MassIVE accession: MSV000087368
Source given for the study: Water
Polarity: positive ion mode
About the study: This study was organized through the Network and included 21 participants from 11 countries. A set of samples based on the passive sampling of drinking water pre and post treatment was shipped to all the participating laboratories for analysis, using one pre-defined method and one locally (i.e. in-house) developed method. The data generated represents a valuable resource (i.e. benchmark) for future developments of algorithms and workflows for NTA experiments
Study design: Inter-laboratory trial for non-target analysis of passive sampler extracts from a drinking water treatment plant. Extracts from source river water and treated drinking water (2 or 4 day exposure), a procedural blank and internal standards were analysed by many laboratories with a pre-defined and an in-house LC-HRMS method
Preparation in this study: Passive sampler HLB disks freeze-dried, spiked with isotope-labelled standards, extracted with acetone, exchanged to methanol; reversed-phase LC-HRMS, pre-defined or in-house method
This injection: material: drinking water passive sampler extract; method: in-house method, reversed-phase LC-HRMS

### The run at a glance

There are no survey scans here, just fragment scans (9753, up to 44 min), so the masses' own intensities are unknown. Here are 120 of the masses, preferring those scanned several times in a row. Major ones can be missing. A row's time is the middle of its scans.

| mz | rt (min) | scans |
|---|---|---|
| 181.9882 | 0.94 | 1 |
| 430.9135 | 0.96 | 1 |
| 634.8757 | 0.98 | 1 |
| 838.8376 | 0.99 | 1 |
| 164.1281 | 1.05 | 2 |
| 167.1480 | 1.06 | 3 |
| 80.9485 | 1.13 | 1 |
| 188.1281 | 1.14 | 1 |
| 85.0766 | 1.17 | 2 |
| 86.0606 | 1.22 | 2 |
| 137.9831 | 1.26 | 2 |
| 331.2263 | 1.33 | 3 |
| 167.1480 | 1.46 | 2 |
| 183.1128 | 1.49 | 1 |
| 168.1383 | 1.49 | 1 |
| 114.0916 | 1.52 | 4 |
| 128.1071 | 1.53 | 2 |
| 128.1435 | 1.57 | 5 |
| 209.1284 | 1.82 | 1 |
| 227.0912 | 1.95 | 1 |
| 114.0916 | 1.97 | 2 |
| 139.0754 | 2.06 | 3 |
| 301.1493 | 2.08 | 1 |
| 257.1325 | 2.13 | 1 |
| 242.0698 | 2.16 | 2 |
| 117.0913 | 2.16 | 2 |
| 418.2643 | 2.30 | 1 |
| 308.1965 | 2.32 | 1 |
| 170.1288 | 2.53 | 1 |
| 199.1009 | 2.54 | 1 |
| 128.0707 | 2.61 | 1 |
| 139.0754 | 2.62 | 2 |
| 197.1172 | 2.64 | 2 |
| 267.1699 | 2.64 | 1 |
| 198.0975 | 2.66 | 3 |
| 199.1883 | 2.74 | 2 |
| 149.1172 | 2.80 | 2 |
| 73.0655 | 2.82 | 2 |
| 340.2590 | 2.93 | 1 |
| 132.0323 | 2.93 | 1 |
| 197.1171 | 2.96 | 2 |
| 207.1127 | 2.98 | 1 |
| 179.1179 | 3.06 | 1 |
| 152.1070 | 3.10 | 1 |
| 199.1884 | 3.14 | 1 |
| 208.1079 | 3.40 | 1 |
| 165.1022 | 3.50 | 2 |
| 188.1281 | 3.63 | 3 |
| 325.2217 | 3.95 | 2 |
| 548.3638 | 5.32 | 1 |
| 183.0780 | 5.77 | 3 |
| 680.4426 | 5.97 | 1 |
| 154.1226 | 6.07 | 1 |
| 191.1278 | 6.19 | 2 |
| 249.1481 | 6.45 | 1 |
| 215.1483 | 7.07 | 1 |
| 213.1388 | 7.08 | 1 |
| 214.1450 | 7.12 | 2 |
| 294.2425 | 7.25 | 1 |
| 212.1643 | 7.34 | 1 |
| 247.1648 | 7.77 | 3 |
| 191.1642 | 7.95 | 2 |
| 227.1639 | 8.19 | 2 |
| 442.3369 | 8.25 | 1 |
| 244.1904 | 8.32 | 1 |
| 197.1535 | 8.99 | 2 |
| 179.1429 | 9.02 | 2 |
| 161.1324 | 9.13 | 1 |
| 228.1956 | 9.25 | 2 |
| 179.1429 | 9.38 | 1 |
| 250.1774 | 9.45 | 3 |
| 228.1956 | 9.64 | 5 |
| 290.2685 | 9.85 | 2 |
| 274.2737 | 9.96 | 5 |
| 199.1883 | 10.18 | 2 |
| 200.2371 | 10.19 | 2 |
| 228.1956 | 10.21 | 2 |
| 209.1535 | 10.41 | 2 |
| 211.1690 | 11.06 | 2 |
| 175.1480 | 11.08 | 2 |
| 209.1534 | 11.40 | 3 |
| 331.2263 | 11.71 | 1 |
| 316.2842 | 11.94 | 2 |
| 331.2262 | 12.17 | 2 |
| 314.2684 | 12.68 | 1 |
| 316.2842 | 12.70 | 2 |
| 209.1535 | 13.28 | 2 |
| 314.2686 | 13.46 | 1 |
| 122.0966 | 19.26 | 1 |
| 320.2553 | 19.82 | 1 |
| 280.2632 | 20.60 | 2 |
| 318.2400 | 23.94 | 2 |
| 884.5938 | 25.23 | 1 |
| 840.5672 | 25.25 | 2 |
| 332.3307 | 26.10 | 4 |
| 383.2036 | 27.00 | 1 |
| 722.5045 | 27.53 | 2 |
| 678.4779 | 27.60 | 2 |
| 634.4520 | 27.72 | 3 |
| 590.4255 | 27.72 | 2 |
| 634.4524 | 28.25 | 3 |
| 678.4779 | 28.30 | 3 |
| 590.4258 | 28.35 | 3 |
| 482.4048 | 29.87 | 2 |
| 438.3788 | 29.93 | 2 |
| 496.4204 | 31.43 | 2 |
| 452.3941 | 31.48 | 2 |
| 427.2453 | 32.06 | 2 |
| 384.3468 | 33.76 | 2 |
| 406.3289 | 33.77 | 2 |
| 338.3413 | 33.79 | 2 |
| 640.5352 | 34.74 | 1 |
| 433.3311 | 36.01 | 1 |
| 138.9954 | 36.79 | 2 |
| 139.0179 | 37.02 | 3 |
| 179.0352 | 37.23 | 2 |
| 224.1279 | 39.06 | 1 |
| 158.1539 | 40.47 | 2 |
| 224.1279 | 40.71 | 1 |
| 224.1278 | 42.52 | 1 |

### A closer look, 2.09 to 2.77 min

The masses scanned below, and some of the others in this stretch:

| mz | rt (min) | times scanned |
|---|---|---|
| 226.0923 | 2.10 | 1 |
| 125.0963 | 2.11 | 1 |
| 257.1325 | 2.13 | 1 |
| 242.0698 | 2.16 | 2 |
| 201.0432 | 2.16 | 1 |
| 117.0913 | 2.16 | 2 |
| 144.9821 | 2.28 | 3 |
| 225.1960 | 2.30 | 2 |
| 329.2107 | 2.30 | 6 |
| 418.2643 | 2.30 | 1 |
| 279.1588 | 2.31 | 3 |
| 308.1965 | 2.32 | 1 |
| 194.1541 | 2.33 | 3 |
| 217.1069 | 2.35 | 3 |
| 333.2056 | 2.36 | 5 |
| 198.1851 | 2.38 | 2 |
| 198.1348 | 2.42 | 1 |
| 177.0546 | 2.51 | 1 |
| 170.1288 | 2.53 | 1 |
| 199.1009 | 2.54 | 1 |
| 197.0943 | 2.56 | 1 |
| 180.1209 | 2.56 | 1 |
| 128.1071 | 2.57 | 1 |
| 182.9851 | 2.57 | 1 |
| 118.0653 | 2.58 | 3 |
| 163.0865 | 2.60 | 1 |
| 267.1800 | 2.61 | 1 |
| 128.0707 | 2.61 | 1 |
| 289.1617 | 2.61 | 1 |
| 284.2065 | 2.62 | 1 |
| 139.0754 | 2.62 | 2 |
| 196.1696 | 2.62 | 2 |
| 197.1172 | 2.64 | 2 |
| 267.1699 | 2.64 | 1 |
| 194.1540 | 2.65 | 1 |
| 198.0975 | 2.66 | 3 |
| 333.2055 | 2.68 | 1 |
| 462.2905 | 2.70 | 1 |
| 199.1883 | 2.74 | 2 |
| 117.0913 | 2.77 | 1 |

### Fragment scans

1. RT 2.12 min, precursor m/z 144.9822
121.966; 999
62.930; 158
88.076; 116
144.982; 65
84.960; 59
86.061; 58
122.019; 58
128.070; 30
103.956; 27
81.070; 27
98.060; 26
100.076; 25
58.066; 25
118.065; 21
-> Likely iron adduct ion: FeC3H7NO2+. Confidence 0.97.

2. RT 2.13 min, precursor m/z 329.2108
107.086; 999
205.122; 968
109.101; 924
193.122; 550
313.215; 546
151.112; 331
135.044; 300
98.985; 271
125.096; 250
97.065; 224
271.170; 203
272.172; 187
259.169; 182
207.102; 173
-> C21H29O3+; most likely C21H28O3 as [M+H]+. No structure assigned. Confidence 0.75.
Fragment ions:
m/z 97.065 C6H9O+
m/z 107.086 C8H11+
m/z 109.101 C8H13+
m/z 125.096 C8H13O+
m/z 135.044 C8H7O2+ (C13H22O lost)
m/z 151.112 C10H15O+ (C11H14O2 lost)
m/z 193.122 C12H17O2+ (C9H12O lost)
m/z 205.122 C13H17O2+ (C8H12O lost)
m/z 207.102 C12H15O3+ (C9H14 lost)
m/z 259.169 C17H23O2+ (C4H6O lost)
m/z 271.170 C18H23O2+ (C3H6O lost)

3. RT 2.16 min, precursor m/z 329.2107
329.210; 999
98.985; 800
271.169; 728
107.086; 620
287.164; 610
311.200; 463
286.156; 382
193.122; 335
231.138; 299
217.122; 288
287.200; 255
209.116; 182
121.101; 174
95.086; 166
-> C21H29O3+; most likely C21H28O3 as [M+H]+. No structure assigned. Confidence 0.83. Likely class: Benzopyrans.
Fragment ions:
m/z 95.086 C7H11+
m/z 107.086 C8H11+
m/z 121.101 C9H13+
m/z 193.122 C12H17O2+ (C9H12O lost)
m/z 209.116 C12H17O3+ (C9H12 lost)
m/z 217.122 C14H17O2+ (C7H12O lost)
m/z 231.138 C15H19O2+ (C6H10O lost)
m/z 271.169 C18H23O2+ (C3H6O lost)
m/z 286.156 C18H22O3+•
m/z 287.164 C18H23O3+ (C3H6 lost)
m/z 287.200 C19H27O2+ (C2H2O lost)
m/z 311.200 C21H27O2+ (H2O lost)
m/z 329.210 C21H29O3+ precursor
Structure candidates for C21H28O3 [M+H]+, most likely first:
CCCCCc1cc(O)c2c(c1)OC(C)(C)C1=C2C(=O)C(C)CC1 (8%)
CCCCCc1cc(O)c2c(c1)OC(C)(C)C1=C2CC(C)CC1=O (8%)
not listed (84%)

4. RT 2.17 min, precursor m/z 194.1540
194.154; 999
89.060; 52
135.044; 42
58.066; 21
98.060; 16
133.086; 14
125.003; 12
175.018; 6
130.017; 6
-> Tentative composition C12H20NO+. This spectrum alone may not be enough to confirm it.

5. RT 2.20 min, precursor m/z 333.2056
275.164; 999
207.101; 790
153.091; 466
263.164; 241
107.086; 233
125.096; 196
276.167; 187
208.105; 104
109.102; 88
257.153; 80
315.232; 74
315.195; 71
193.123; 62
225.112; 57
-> Tentatively Cannabichromanon, CCCCCc1cc(O)c2c(c1)OC(C)(C)C(CCC(C)=O)C2=O or a related isomer (C20H28O4, [M+H]+). Confidence 0.52. Likely class: Benzopyrans.
Fragment ions:
m/z 107.086 C8H11+
m/z 109.102 C8H13+
m/z 125.096 C8H13O+
m/z 153.091 C9H13O2+ (C11H16O2 lost)
m/z 193.123 C12H17O2+ (C8H12O2 lost)
m/z 207.101 C12H15O3+ (C8H14O lost)
m/z 225.112 C12H17O4+ (C8H12 lost)
m/z 257.153 C17H21O2+ (C3H8O2 lost)
m/z 263.164 C16H23O3+ (C4H6O lost)
m/z 275.164 C17H23O3+ (C3H6O lost)
m/z 315.195 C20H27O3+ (H2O lost)
Structure candidates for C20H28O4 [M+H]+, most likely first:
Cannabichromanon, CCCCCc1cc(O)c2c(c1)OC(C)(C)C(CCC(C)=O)C2=O (47%)
not listed (53%)

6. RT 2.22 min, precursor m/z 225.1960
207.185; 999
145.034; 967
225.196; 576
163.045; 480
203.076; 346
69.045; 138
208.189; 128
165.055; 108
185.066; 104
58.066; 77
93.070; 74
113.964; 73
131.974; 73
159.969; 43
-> Tentative composition C13H25N2O+.

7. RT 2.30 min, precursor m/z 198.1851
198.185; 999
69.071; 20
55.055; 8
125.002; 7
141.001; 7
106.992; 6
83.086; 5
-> Composition C12H24NO+; not identified further. Confidence 1.00.
Fragment ions:
m/z 55.055 C4H7+ (C8H17NO lost)
m/z 69.071 C5H9+ (C7H15NO lost)
m/z 83.086 C6H11+ (C6H13NO lost)
m/z 198.185 C12H24NO+ precursor

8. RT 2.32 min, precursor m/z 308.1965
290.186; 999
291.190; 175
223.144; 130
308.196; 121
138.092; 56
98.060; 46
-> Composition C16H26N3O3+; not identified further. Confidence 0.99.
Fragment ions:
m/z 98.060 C5H8NO+
m/z 138.092 C8H12NO+ (C8H14N2O2 lost)
m/z 223.144 C12H19N2O2+ (C4H7NO lost)
m/z 290.186 C16H24N3O2+ (H2O lost)
m/z 308.196 C16H26N3O3+ precursor

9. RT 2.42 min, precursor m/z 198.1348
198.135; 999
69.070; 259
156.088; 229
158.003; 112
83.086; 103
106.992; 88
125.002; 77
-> Tentative composition C8H16N5O+. Confidence 0.58.
Fragment ions:
m/z 69.070 C5H9+ (C3H7N5O lost)
m/z 156.088 C5H10N5O+ (C3H6 lost)
m/z 198.135 C8H16N5O+ precursor
Structure candidates for C8H15N5O [M+H]+, most likely first:
Atrazine-2-hydroxy, CCNc1nc(O)nc(NC(C)C)n1 (29%)
not listed (71%)

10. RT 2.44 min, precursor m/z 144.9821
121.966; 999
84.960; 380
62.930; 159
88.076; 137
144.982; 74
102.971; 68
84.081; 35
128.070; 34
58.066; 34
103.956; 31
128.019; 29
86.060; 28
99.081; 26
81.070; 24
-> Likely iron adduct ion: FeC3H7NO2+. Confidence 0.97.

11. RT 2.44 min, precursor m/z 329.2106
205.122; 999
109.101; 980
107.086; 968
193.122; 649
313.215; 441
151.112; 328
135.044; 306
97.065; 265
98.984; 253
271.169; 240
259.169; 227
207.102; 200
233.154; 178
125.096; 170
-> C21H29O3+; most likely C21H28O3 as [M+H]+. No structure assigned. Confidence 0.75.
Fragment ions:
m/z 97.065 C6H9O+
m/z 107.086 C8H11+
m/z 109.101 C8H13+
m/z 125.096 C8H13O+
m/z 135.044 C8H7O2+ (C13H22O lost)
m/z 151.112 C10H15O+ (C11H14O2 lost)
m/z 193.122 C12H17O2+ (C9H12O lost)
m/z 205.122 C13H17O2+ (C8H12O lost)
m/z 207.102 C12H15O3+ (C9H14 lost)
m/z 233.154 C15H21O2+ (C6H8O lost)
m/z 259.169 C17H23O2+ (C4H6O lost)
m/z 271.169 C18H23O2+ (C3H6O lost)

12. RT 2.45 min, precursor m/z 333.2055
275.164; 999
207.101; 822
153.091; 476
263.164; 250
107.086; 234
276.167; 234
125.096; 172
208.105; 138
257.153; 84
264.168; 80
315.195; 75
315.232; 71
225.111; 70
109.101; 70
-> Tentatively Cannabichromanon, CCCCCc1cc(O)c2c(c1)OC(C)(C)C(CCC(C)=O)C2=O or a related isomer (C20H28O4, [M+H]+). Confidence 0.52.
Fragment ions:
m/z 107.086 C8H11+
m/z 109.101 C8H13+
m/z 125.096 C8H13O+
m/z 153.091 C9H13O2+ (C11H16O2 lost)
m/z 207.101 C12H15O3+ (C8H14O lost)
m/z 225.111 C12H17O4+ (C8H12 lost)
m/z 257.153 C17H21O2+ (C3H8O2 lost)
m/z 263.164 C16H23O3+ (C4H6O lost)
m/z 275.164 C17H23O3+ (C3H6O lost)
m/z 315.195 C20H27O3+ (H2O lost)
Structure candidates for C20H28O4 [M+H]+, most likely first:
Cannabichromanon, CCCCCc1cc(O)c2c(c1)OC(C)(C)C(CCC(C)=O)C2=O (47%)
not listed (53%)

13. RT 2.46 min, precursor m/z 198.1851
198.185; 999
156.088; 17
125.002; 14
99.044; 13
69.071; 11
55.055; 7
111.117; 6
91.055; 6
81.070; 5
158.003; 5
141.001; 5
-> Tentative composition C12H24NO+.

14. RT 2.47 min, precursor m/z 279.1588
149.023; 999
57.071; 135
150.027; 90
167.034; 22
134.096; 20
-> C16H23O4+; most likely C16H22O4 as [M+H]+. No structure assigned. Confidence 1.00.
Fragment ions:
m/z 57.071 C4H9+
m/z 149.023 C8H5O3+ (C8H18O lost)

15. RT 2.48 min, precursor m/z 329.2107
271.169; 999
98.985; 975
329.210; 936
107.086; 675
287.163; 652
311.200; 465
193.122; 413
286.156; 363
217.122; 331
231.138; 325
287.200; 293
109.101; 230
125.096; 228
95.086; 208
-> C21H29O3+; most likely C21H28O3 as [M+H]+. No structure assigned. Confidence 0.82. Likely class: Benzopyrans.
Fragment ions:
m/z 95.086 C7H11+
m/z 107.086 C8H11+
m/z 109.101 C8H13+
m/z 125.096 C8H13O+
m/z 193.122 C12H17O2+ (C9H12O lost)
m/z 217.122 C14H17O2+ (C7H12O lost)
m/z 231.138 C15H19O2+ (C6H10O lost)
m/z 271.169 C18H23O2+ (C3H6O lost)
m/z 286.156 C18H22O3+•
m/z 287.163 C18H23O3+ (C3H6 lost)
m/z 287.200 C19H27O2+ (C2H2O lost)
m/z 311.200 C21H27O2+ (H2O lost)
m/z 329.210 C21H29O3+ precursor
Structure candidates for C21H28O3 [M+H]+, most likely first:
CCCCCc1cc(O)c2c(c1)OC(C)(C)C1=C2C(=O)C(C)CC1 (8%)
CCCCCc1cc(O)c2c(c1)OC(C)(C)C1=C2CC(C)CC1=O (8%)
not listed (84%)

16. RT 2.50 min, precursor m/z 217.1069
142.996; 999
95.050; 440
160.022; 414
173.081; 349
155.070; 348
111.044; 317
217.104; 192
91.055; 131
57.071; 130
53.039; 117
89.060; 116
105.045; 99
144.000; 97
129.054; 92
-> Tentative composition C10H17O5+. Confidence 0.52.
Fragment ions:
m/z 53.039 C4H5+ (C6H12O5 lost)
m/z 57.071 C4H9+ (C6H8O5 lost)
m/z 89.060 C4H9O2+ (C6H8O3 lost)
m/z 91.055 C7H7+
m/z 95.050 C6H7O+ (C4H10O4 lost)
m/z 111.044 C6H7O2+ (C4H10O3 lost)
m/z 129.054 C6H9O3+ (C4H8O2 lost)
m/z 155.070 C8H11O3+ (C2H6O2 lost)
m/z 173.081 C8H13O4+ (C2H4O lost)

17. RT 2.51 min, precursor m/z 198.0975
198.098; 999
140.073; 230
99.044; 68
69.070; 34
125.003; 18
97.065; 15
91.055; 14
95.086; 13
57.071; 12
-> No confident formula. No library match.

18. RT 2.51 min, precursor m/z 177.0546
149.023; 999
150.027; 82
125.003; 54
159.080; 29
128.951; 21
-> Neutral losses: C2H4 to 149.023. Ranked ion formulas (unconfirmed): C10H9O3+, score 0.73. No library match.

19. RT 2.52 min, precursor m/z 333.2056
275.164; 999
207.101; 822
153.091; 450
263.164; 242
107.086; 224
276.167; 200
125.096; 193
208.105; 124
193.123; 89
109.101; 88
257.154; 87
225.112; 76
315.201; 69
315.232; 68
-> Tentatively Cannabichromanon, CCCCCc1cc(O)c2c(c1)OC(C)(C)C(CCC(C)=O)C2=O or a related isomer (C20H28O4, [M+H]+). Confidence 0.52. Likely class: Benzopyrans.
Fragment ions:
m/z 107.086 C8H11+
m/z 109.101 C8H13+
m/z 125.096 C8H13O+
m/z 153.091 C9H13O2+ (C11H16O2 lost)
m/z 193.123 C12H17O2+ (C8H12O2 lost)
m/z 207.101 C12H15O3+ (C8H14O lost)
m/z 225.112 C12H17O4+ (C8H12 lost)
m/z 257.154 C17H21O2+ (C3H8O2 lost)
m/z 263.164 C16H23O3+ (C4H6O lost)
m/z 275.164 C17H23O3+ (C3H6O lost)
Structure candidates for C20H28O4 [M+H]+, most likely first:
Cannabichromanon, CCCCCc1cc(O)c2c(c1)OC(C)(C)C(CCC(C)=O)C2=O (47%)
not listed (53%)

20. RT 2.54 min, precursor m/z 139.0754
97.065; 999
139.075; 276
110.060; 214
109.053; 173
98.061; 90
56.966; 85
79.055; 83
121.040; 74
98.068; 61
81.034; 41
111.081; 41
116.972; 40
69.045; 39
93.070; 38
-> C8H11O2+; most likely C8H10O2 as [M+H]+. No structure assigned. Confidence 0.78.
Fragment ions:
m/z 79.055 C6H7+ (C2H4O2 lost)
m/z 81.034 C5H5O+ (C3H6O lost)
m/z 97.065 C6H9O+ (C2H2O lost)
m/z 111.081 C7H11O+ (CO lost)
m/z 139.075 C8H11O2+ precursor

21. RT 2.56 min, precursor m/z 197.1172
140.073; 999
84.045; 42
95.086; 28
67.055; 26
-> Composition C11H17O3+; not identified further. This scan alone may not settle the call.

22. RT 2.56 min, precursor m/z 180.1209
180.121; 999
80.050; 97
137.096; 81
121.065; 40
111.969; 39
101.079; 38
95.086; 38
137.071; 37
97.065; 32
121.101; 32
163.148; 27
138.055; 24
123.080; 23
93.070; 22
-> No confident formula. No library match.

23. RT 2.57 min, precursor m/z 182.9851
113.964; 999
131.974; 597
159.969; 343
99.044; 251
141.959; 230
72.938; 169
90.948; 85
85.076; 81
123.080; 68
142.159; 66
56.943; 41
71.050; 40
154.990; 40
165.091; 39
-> Reads as inorganic or metal-containing ion. Confidence 0.80.

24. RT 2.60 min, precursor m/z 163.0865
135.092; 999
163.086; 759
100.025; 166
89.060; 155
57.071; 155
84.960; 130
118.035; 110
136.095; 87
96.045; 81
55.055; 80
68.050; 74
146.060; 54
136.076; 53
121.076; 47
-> Composition C9H11N2O+; not identified further. Confidence 0.96.
Fragment ions:
m/z 55.055 C4H7+ (C5H4N2O lost)
m/z 68.050 C4H6N+ (C5H5NO lost)
m/z 96.045 C5H6NO+ (C4H5N lost)
m/z 121.076 C7H9N2+ (C2H2O lost)
m/z 135.092 C8H11N2+ (CO lost)
m/z 136.076 C8H10NO+ (HCN lost)
m/z 146.060 C9H8NO+ (NH3 lost)
m/z 163.086 C9H11N2O+ precursor
Structure candidates for C9H10N2O [M+H]+, most likely first:
4-(2-formylpyrrol-1-yl)butanenitrile, N#CCCCn1cccc1C=O (8%)
4-(5-formyl-1H-pyrrol-2-yl)butanenitrile, N#CCCCc1ccc(C=O)[nH]1 (4%)
bis(1H-pyrrol-2-yl)methanol, OC(c1ccc[nH]1)c1ccc[nH]1 (3%)
not listed (85%)

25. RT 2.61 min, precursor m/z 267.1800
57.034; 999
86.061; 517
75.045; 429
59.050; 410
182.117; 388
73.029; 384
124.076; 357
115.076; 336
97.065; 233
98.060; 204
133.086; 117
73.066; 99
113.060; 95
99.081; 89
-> Composition C12H27O6+; not identified further. Another ion of the same compound would help confirm this. Confidence 0.92.
Fragment ions:
m/z 57.034 C3H5O+
m/z 59.050 C3H7O+
m/z 73.029 C3H5O2+
m/z 73.066 C4H9O+ (C8H18O5 lost)
m/z 75.045 C3H7O2+ (C9H20O4 lost)
m/z 97.065 C6H9O+
m/z 99.081 C6H11O+
m/z 113.060 C6H9O2+
m/z 115.076 C6H11O2+
m/z 133.086 C6H13O3+ (C6H14O3 lost)

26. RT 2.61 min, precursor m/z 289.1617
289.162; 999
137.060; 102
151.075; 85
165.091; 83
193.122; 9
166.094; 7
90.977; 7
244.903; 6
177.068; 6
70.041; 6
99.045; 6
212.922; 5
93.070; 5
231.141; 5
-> C12H26NaO6+; most likely C12H26O6 as [M+Na]+. No structure assigned. Another ion of the same compound would help confirm this. Confidence 0.93.
Fragment ions:
m/z 93.070 C7H9+
m/z 99.045 C5H7O2+
m/z 137.060 C8H9O2+
m/z 151.075 C9H11O2+
m/z 165.091 C10H13O2+
m/z 193.122 C12H17O2+
m/z 289.162 C12H26NaO6+ precursor

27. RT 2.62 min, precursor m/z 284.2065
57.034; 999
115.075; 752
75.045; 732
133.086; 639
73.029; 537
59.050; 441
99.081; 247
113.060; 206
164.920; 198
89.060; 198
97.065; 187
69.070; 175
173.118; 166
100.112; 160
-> Appears at about the same time as scan 26, and together they fit one molecule, C12H26O6, as [M+Na]+ there and [M+NH4]+ here. So this ion is probably C12H30NO6+.
Fragment ions:
m/z 57.034 C3H5O+
m/z 59.050 C3H7O+
m/z 69.070 C5H9+
m/z 73.029 C3H5O2+
m/z 75.045 C3H7O2+
m/z 89.060 C4H9O2+
m/z 97.065 C6H9O+
m/z 99.081 C6H11O+
m/z 113.060 C6H9O2+
m/z 115.075 C6H11O2+
m/z 133.086 C6H13O3+
m/z 173.118 C9H17O3+
Structure candidates for C12H26O6 [M+NH4]+, most likely first:
1-[2,3-bis(2-hydroxypropoxy)propoxy]propan-2-ol, CC(O)COCC(COCC(C)O)OCC(C)O (30%)
3-[2,3-bis(3-hydroxypropoxy)propoxy]propan-1-ol, OCCCOCC(COCCCO)OCCCO (4%)
not listed (66%)

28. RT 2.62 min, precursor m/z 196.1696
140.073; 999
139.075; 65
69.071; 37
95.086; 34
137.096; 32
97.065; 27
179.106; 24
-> Composition C12H22NO+; not identified further. This scan alone may not settle the call. Some main peaks are unassigned, so the spectrum may be mixed.

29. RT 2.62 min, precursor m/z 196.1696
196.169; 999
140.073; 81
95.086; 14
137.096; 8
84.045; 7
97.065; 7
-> Composition C12H22NO+; not identified further. This scan alone may not settle the call.

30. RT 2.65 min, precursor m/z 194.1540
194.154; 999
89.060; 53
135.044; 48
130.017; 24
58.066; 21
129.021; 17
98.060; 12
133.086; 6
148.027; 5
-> Tentative composition C12H20NO+. This spectrum alone may not be enough to confirm it.

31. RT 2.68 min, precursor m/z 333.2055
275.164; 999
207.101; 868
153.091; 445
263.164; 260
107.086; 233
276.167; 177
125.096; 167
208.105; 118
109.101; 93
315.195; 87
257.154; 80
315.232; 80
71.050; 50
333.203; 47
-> Tentatively Cannabichromanon, CCCCCc1cc(O)c2c(c1)OC(C)(C)C(CCC(C)=O)C2=O or a related isomer (C20H28O4, [M+H]+). Confidence 0.52. Likely class: Benzopyrans.
Fragment ions:
m/z 71.050 C4H7O+
m/z 107.086 C8H11+
m/z 109.101 C8H13+
m/z 125.096 C8H13O+
m/z 153.091 C9H13O2+ (C11H16O2 lost)
m/z 207.101 C12H15O3+ (C8H14O lost)
m/z 257.154 C17H21O2+ (C3H8O2 lost)
m/z 263.164 C16H23O3+ (C4H6O lost)
m/z 275.164 C17H23O3+ (C3H6O lost)
m/z 315.195 C20H27O3+ (H2O lost)
m/z 333.203 C20H29O4+ precursor
Structure candidates for C20H28O4 [M+H]+, most likely first:
Cannabichromanon, CCCCCc1cc(O)c2c(c1)OC(C)(C)C(CCC(C)=O)C2=O (47%)
not listed (53%)

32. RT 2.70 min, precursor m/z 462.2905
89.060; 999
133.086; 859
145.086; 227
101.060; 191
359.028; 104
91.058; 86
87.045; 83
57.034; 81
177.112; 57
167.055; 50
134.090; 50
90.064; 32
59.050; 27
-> C19H44NO11+; most likely C19H40O11 as [M+NH4]+. No structure assigned. Confidence 0.98. Likely class: Glycerolipids.
Fragment ions:
m/z 57.034 C3H5O+
m/z 87.045 C4H7O2+
m/z 89.060 C4H9O2+
m/z 101.060 C5H9O2+
m/z 133.086 C6H13O3+
m/z 145.086 C7H13O3+
m/z 167.055 C5H11O6+
m/z 177.112 C8H17O4+
Structure candidates for C19H40O11 [M+NH4]+, most likely first:
OCCOCCOCCOCCOCC(O)COCCOCCOCCOCCO (in silico) (6%)
OCCOCCOCCOCCOCCOCC(O)COCCOCCOCCO (in silico) (5%)
not listed (89%)

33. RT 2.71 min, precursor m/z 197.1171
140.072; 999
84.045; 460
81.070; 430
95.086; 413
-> Composition C11H17O3+; not identified further. This scan alone may not settle the call.

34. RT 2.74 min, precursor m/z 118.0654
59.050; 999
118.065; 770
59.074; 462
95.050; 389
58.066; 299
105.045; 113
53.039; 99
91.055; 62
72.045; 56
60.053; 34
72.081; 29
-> Composition C8H8N+; not identified further. This scan alone may not settle the call.

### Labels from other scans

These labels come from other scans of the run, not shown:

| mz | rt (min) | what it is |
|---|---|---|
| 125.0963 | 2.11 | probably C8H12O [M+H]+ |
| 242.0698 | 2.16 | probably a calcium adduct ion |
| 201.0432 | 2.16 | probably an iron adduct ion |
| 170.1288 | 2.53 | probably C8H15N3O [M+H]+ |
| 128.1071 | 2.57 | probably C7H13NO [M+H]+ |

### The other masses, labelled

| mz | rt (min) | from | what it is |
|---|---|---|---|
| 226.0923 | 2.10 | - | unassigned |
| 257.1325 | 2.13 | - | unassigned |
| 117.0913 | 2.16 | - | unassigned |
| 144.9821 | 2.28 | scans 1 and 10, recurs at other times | probably an iron adduct ion (perhaps background, or a peak's tail) |
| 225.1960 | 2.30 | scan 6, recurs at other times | tentatively C13H25N2O+ (perhaps background, or a peak's tail) |
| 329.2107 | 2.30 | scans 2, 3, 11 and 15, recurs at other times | probably C21H28O3 [M+H]+ (perhaps background, or a peak's tail) |
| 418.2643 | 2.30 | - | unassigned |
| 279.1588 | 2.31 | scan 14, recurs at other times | probably C16H22O4 [M+H]+ (perhaps background, or a peak's tail) |
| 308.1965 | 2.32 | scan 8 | C16H26N3O3+ |
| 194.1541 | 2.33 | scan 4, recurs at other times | tentatively C12H20NO+ (perhaps background, or a peak's tail) |
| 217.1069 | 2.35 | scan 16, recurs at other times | tentatively C10H17O5+ (perhaps background, or a peak's tail) |
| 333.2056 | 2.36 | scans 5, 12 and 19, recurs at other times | tentatively Cannabichromanon or an isomer, C20H28O4 [M+H]+ (perhaps background, or a peak's tail) |
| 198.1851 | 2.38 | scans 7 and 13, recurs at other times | C12H24NO+ (perhaps background, or a peak's tail) |
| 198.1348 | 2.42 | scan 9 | tentatively C8H16N5O+ |
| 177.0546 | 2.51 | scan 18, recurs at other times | unassigned (perhaps background, or a peak's tail) |
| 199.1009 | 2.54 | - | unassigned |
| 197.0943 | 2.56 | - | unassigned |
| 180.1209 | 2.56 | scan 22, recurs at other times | unassigned (perhaps background, or a peak's tail) |
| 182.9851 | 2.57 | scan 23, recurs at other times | probably an inorganic or metal-containing ion (perhaps background, or a peak's tail) |
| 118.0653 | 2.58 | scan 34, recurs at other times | probably C8H8N+ (perhaps background, or a peak's tail) |
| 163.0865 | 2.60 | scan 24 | C9H11N2O+ |
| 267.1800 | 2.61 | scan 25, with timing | probably [M+H]+ of the molecule that gives 284.2065 (C12H26O6) |
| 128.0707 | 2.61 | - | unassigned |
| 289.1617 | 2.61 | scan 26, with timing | probably [M+Na]+ of the molecule that gives 284.2065 (C12H26O6) |
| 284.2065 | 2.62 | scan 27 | probably C12H26O6 [M+NH4]+ |
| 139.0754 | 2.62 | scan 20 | probably C8H10O2 [M+H]+ |
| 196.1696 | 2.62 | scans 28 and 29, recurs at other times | probably C12H22NO+ (the spectrum may be mixed) (perhaps background, or a peak's tail) |
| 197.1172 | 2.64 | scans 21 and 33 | probably C11H17O3+ |
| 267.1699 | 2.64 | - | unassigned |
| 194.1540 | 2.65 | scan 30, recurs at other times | tentatively C12H20NO+ (perhaps background, or a peak's tail) |
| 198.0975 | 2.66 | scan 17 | unassigned |
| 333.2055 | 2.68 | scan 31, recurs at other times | tentatively Cannabichromanon or an isomer, C20H28O4 [M+H]+ (perhaps background, or a peak's tail) |
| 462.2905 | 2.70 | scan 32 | probably C19H40O11 [M+NH4]+ |
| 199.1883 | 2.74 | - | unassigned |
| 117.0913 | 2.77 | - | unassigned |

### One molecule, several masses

- At 2.62 min, 3 masses probably come from one molecule, C12H26O6: 284.2065 [M+NH4]+, 267.1800 [M+H]+ and 289.1617 [M+Na]+.